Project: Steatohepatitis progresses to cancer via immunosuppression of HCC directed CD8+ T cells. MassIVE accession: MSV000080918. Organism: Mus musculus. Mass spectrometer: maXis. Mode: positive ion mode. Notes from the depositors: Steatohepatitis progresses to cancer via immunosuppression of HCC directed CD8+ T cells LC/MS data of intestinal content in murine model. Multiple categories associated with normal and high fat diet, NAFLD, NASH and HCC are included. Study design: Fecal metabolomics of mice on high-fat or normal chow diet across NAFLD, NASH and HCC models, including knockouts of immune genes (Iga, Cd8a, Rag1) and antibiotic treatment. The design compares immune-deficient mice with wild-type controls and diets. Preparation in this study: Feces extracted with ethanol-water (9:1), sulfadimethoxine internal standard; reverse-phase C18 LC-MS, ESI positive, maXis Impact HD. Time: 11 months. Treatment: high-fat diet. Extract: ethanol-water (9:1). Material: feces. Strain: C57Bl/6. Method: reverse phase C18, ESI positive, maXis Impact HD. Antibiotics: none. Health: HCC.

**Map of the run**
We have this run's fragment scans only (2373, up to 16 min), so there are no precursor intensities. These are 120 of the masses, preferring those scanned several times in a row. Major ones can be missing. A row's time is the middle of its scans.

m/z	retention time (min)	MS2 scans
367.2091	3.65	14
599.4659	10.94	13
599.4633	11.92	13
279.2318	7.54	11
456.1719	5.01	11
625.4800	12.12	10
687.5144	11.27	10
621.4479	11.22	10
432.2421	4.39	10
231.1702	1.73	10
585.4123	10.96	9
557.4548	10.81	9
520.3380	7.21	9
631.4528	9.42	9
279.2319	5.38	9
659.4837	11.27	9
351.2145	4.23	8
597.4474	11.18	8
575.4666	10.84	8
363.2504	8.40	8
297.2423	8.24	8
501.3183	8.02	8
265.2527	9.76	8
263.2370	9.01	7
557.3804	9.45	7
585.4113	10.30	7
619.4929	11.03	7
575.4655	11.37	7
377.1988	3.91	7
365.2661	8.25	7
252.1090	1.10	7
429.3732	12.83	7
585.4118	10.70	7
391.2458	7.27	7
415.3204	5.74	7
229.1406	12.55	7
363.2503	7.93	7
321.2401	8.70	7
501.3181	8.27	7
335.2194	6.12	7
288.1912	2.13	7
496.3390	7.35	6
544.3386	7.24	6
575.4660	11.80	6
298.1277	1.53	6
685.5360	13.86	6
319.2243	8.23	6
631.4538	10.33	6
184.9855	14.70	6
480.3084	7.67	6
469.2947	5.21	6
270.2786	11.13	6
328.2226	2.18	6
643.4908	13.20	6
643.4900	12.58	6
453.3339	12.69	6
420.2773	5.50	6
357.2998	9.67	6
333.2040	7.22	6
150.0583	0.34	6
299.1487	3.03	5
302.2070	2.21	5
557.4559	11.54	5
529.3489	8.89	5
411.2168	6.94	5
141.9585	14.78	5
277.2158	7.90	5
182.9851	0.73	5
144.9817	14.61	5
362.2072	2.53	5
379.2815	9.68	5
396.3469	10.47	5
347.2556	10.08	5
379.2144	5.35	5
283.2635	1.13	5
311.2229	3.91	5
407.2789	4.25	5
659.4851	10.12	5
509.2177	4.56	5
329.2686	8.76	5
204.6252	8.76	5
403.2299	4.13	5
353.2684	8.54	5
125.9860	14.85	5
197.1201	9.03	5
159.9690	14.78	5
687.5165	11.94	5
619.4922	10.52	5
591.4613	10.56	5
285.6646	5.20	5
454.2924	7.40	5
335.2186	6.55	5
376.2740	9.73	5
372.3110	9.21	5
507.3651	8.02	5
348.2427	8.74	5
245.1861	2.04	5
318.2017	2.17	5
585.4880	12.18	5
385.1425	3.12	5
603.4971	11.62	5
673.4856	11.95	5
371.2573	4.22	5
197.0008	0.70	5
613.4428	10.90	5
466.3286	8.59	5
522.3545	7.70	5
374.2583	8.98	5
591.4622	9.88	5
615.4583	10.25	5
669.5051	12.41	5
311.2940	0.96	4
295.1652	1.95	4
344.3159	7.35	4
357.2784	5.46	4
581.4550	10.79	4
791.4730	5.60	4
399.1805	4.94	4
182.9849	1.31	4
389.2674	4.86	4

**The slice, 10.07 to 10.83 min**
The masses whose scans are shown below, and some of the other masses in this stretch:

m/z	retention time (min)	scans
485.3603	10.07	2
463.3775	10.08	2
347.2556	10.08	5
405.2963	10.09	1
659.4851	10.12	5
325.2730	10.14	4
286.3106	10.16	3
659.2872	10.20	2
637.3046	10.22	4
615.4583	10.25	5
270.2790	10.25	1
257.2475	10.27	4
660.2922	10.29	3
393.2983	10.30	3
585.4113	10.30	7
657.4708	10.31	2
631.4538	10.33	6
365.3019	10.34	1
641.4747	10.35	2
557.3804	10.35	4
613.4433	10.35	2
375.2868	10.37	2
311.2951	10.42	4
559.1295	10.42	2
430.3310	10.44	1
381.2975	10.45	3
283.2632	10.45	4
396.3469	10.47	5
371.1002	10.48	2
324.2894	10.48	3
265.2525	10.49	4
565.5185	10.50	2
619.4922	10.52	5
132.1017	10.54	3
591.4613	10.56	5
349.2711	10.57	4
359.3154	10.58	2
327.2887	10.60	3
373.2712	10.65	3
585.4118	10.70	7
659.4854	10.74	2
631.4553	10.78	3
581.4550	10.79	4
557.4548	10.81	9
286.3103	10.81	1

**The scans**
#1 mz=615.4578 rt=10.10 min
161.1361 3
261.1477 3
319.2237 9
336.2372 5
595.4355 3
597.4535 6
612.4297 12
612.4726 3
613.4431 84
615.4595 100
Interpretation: Tentative composition C36H64NaO6+. A better scan would help confirm this.

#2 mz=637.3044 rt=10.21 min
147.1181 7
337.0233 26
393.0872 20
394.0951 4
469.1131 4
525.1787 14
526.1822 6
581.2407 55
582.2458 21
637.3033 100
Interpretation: Tentative composition C33H51O8P2+.
Fragment ions:
337.0233 = C11H15O8P2+
525.1787 = C25H35O8P2+ (loss of C8H16)
581.2407 = C29H43O8P2+ (loss of C4H8)
637.3033 = C33H51O8P2+ precursor
Chance of each structure for C33H50O8P2 [M+H]+:
CC(C)(C)c1ccc(OP2(=O)OCC3(CO2)COP(=O)(Oc2ccc(C(C)(C)C)cc2C(C)(C)C)OC3)c(C(C)(C)C)c1 (47%)
other (53%)

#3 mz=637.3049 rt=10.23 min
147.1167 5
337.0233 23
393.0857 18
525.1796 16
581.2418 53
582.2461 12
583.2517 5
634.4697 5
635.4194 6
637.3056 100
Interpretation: Tentative composition C33H51O8P2+.
Fragment ions:
147.1167 = C11H15+
337.0233 = C11H15O8P2+
393.0857 = C15H23O8P2+
525.1796 = C25H35O8P2+ (loss of C8H16)
581.2418 = C29H43O8P2+ (loss of C4H8)
637.3056 = C33H51O8P2+ precursor
Chance of each structure for C33H50O8P2 [M+H]+:
CC(C)(C)c1ccc(OP2(=O)OCC3(CO2)COP(=O)(Oc2ccc(C(C)(C)C)cc2C(C)(C)C)OC3)c(C(C)(C)C)c1 (47%)
other (53%)

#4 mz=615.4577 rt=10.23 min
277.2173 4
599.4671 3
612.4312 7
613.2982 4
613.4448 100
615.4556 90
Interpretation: Tentative composition C36H64NaO6+. A better scan would help confirm this.

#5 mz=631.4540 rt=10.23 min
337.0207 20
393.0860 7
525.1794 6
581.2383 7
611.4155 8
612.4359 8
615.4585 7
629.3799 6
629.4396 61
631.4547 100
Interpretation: Tentative composition C38H63O7+. A better scan would help confirm this.

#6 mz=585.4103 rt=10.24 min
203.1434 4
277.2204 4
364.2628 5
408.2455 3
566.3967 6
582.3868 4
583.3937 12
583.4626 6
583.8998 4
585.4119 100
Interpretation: No confident formula. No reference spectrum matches.

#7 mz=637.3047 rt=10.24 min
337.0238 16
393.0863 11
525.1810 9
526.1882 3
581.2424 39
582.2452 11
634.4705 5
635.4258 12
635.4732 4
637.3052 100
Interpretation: Tentative composition C33H51O8P2+.
Fragment ions:
337.0238 = C11H15O8P2+
393.0863 = C15H23O8P2+
525.1810 = C25H35O8P2+ (loss of C8H16)
581.2424 = C29H43O8P2+ (loss of C4H8)
637.3052 = C33H51O8P2+ precursor
Chance of each structure for C33H50O8P2 [M+H]+:
CC(C)(C)c1ccc(OP2(=O)OCC3(CO2)COP(=O)(Oc2ccc(C(C)(C)C)cc2C(C)(C)C)OC3)c(C(C)(C)C)c1 (47%)
other (53%)

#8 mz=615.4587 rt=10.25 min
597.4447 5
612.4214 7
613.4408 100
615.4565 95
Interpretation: Tentative composition C36H64NaO6+. A better scan would help confirm this.

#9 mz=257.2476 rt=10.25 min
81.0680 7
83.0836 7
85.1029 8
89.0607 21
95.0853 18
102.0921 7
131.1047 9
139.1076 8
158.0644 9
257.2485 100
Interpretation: Ion C16H33O2+, likely [M+H]+ of C16H32O2; structure open.

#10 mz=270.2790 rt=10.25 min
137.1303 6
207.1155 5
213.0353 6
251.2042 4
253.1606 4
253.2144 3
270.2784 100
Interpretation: Tentative composition C17H36NO+.

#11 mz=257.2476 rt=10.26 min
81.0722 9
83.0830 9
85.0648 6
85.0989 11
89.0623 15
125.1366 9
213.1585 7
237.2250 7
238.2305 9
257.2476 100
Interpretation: The ion is C16H33O2+. A better scan would help confirm this.

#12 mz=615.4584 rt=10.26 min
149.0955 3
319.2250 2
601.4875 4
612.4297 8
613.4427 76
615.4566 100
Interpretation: Tentative composition C36H64NaO6+. A better scan would help confirm this.

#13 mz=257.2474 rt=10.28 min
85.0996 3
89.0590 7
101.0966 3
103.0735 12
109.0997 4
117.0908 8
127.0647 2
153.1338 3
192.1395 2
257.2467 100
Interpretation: The ion is C16H33O2+.

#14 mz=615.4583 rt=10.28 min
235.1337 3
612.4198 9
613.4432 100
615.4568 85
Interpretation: Tentative composition C36H64NaO6+. A better scan would help confirm this.

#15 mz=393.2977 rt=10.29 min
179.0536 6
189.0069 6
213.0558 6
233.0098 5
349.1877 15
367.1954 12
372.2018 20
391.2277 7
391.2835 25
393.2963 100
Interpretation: Tentative composition C22H42NaO4+. Another ion of the same compound would help confirm this.

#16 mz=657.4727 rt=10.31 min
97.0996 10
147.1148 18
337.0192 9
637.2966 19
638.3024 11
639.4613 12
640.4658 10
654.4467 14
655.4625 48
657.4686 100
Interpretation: Neutral losses: H2O to 639.4613. No confident formula. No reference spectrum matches.

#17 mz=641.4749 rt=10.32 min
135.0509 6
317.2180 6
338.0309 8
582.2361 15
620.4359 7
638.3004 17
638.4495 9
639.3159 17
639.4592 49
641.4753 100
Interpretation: Tentative composition C38H66NaO6+. Another ion of the same compound would help confirm this.

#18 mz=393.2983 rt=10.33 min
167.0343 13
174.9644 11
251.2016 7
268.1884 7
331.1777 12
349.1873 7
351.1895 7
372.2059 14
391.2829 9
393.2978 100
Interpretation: Tentative composition C22H42NaO4+. Another ion of the same compound would help confirm this.

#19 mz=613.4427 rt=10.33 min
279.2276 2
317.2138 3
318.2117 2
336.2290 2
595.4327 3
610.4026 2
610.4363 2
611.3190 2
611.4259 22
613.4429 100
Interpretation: Tentative composition C36H62NaO6+.

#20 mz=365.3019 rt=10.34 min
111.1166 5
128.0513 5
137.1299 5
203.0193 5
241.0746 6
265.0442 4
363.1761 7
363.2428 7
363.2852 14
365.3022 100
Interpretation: Tentative composition C21H42NaO3+. A better scan would help confirm this.

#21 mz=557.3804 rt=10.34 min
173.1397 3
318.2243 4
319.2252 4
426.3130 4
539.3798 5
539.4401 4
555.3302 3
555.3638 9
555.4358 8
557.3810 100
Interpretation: Low-mass fragments fit 173.1397 C7H17N4O+. No confident formula. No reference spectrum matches.

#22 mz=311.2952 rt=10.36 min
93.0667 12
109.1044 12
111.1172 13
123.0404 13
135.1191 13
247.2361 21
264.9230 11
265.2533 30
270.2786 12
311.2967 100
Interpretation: Neutral losses: C2H6O to 265.2533. Low-mass fragments fit 111.1172 C8H15+. No confident formula. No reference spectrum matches.

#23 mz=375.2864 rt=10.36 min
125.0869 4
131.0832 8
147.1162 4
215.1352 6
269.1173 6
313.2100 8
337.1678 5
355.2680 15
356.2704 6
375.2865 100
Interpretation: The ion is C22H40NaO3+. Another ion of the same compound would help confirm this.

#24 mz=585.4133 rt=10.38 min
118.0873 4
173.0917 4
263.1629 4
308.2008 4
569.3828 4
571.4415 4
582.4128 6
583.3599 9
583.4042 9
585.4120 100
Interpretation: Low-mass fragments fit 173.0917 C7H13N2O3+. No confident formula. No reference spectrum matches.

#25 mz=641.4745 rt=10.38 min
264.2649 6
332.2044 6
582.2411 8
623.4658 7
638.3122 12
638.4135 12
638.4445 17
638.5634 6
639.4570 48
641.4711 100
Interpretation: Tentative composition C38H66NaO6+. Another ion of the same compound would help confirm this.

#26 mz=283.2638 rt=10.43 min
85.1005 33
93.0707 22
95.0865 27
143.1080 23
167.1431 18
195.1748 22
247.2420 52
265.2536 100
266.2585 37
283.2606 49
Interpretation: The ion is C18H35O2+.

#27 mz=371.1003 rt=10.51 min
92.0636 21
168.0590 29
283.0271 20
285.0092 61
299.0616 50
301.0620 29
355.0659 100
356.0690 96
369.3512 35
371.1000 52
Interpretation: Tentative composition C18H21NaO5P+. May be an in-source fragment. Some main peaks are unassigned, so the spectrum may be mixed.

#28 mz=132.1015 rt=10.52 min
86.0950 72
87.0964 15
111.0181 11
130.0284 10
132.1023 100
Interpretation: The ion is C6H14NO2+. May be an in-source fragment.

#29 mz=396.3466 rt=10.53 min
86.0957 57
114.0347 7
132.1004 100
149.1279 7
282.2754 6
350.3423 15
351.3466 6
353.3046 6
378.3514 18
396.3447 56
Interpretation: The ion is C24H46NO3+. A better scan would help confirm this.

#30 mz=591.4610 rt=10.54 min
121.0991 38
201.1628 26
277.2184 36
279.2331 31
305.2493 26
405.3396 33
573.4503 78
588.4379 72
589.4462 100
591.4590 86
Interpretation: The ion is C36H63O6+.

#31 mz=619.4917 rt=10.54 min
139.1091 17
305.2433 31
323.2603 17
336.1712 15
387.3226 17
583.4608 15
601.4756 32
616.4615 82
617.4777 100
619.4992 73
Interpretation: No confident formula. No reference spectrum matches.

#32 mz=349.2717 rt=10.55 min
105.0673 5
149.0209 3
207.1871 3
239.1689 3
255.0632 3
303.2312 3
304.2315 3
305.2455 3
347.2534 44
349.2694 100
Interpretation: Tentative composition C20H38NaO3+. Another ion of the same compound would help confirm this.

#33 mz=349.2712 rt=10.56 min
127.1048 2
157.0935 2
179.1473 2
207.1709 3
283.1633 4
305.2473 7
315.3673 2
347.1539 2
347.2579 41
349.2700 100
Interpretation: The ion is C20H38NaO3+. Another ion of the same compound would help confirm this.

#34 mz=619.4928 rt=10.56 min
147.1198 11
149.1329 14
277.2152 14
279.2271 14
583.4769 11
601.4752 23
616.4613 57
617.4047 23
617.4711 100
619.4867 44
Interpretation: The ion is C38H67O6+. Some main peaks are unassigned, so the spectrum may be mixed.

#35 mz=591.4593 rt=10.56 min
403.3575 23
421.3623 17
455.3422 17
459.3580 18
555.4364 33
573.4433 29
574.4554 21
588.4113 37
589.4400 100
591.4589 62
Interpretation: Tentative composition C36H63O6+. A better scan would help confirm this. Some main peaks are unassigned, so the spectrum may be mixed.

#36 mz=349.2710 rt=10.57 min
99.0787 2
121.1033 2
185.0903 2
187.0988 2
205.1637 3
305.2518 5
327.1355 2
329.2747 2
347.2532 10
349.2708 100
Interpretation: The ion is C20H38NaO3+. Another ion of the same compound would help confirm this.

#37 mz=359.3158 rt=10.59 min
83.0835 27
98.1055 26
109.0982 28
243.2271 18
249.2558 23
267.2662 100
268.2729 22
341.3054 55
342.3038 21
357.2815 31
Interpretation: The ion is C21H43O4+.

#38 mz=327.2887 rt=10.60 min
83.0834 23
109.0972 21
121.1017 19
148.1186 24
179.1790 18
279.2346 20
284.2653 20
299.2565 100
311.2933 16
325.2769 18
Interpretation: Tentative composition C20H39O3+. A better scan would help confirm this.

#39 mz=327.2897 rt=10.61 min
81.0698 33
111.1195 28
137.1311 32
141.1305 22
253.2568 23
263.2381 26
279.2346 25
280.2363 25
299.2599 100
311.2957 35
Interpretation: Low-mass fragments fit 81.0698 C6H9+. No confident formula. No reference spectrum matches.

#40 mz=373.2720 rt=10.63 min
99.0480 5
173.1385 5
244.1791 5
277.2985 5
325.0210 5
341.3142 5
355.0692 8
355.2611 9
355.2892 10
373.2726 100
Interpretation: Tentative composition C24H37O3+. A better scan would help confirm this.

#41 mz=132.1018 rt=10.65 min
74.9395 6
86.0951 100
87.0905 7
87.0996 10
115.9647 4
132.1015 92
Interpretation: The ion is C6H14NO2+.

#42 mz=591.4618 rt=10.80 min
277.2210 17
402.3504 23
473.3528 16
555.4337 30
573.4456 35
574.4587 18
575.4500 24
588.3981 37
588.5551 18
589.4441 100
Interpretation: The ion is C36H63O6+.

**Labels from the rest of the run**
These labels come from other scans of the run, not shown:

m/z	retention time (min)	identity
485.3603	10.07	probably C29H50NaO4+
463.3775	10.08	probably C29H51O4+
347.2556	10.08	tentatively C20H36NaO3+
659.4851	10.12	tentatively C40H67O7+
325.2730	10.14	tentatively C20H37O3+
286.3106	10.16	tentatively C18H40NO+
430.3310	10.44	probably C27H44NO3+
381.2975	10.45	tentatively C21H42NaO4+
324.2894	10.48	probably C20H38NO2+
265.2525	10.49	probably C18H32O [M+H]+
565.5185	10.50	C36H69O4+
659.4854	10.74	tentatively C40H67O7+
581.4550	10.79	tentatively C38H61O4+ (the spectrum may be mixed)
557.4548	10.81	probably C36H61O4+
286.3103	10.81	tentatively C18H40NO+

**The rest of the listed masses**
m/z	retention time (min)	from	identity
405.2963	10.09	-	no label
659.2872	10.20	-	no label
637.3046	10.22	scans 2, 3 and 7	tentatively C33H51O8P2+
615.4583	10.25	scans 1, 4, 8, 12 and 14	tentatively C36H64NaO6+
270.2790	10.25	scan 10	tentatively C17H36NO+
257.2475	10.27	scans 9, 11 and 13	probably C16H32O2 [M+H]+
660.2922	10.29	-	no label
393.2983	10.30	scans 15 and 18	tentatively C22H42NaO4+
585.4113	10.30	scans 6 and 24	no label
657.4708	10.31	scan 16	no label
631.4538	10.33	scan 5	tentatively C38H63O7+
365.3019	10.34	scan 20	tentatively C21H42NaO3+
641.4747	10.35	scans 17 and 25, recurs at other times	tentatively C38H66NaO6+ (perhaps background, or a peak's tail)
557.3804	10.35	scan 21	no label
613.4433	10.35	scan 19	tentatively C36H62NaO6+
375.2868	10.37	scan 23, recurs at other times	probably C22H40NaO3+ (perhaps background, or a peak's tail)
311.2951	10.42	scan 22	no label
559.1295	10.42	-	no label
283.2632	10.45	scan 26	probably C18H35O2+
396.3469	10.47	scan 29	probably C24H46NO3+
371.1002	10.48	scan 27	tentatively C18H21NaO5P+ (the spectrum may be mixed)
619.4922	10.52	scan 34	probably C38H67O6+ (the spectrum may be mixed)
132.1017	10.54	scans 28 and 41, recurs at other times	probably C6H14NO2+ (perhaps background, or a peak's tail)
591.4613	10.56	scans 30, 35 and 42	probably C36H63O6+
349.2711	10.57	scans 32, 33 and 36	tentatively C20H38NaO3+
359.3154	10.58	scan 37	probably C21H43O4+
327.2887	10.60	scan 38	tentatively C20H39O3+
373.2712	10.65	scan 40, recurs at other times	tentatively C24H37O3+ (perhaps background, or a peak's tail)
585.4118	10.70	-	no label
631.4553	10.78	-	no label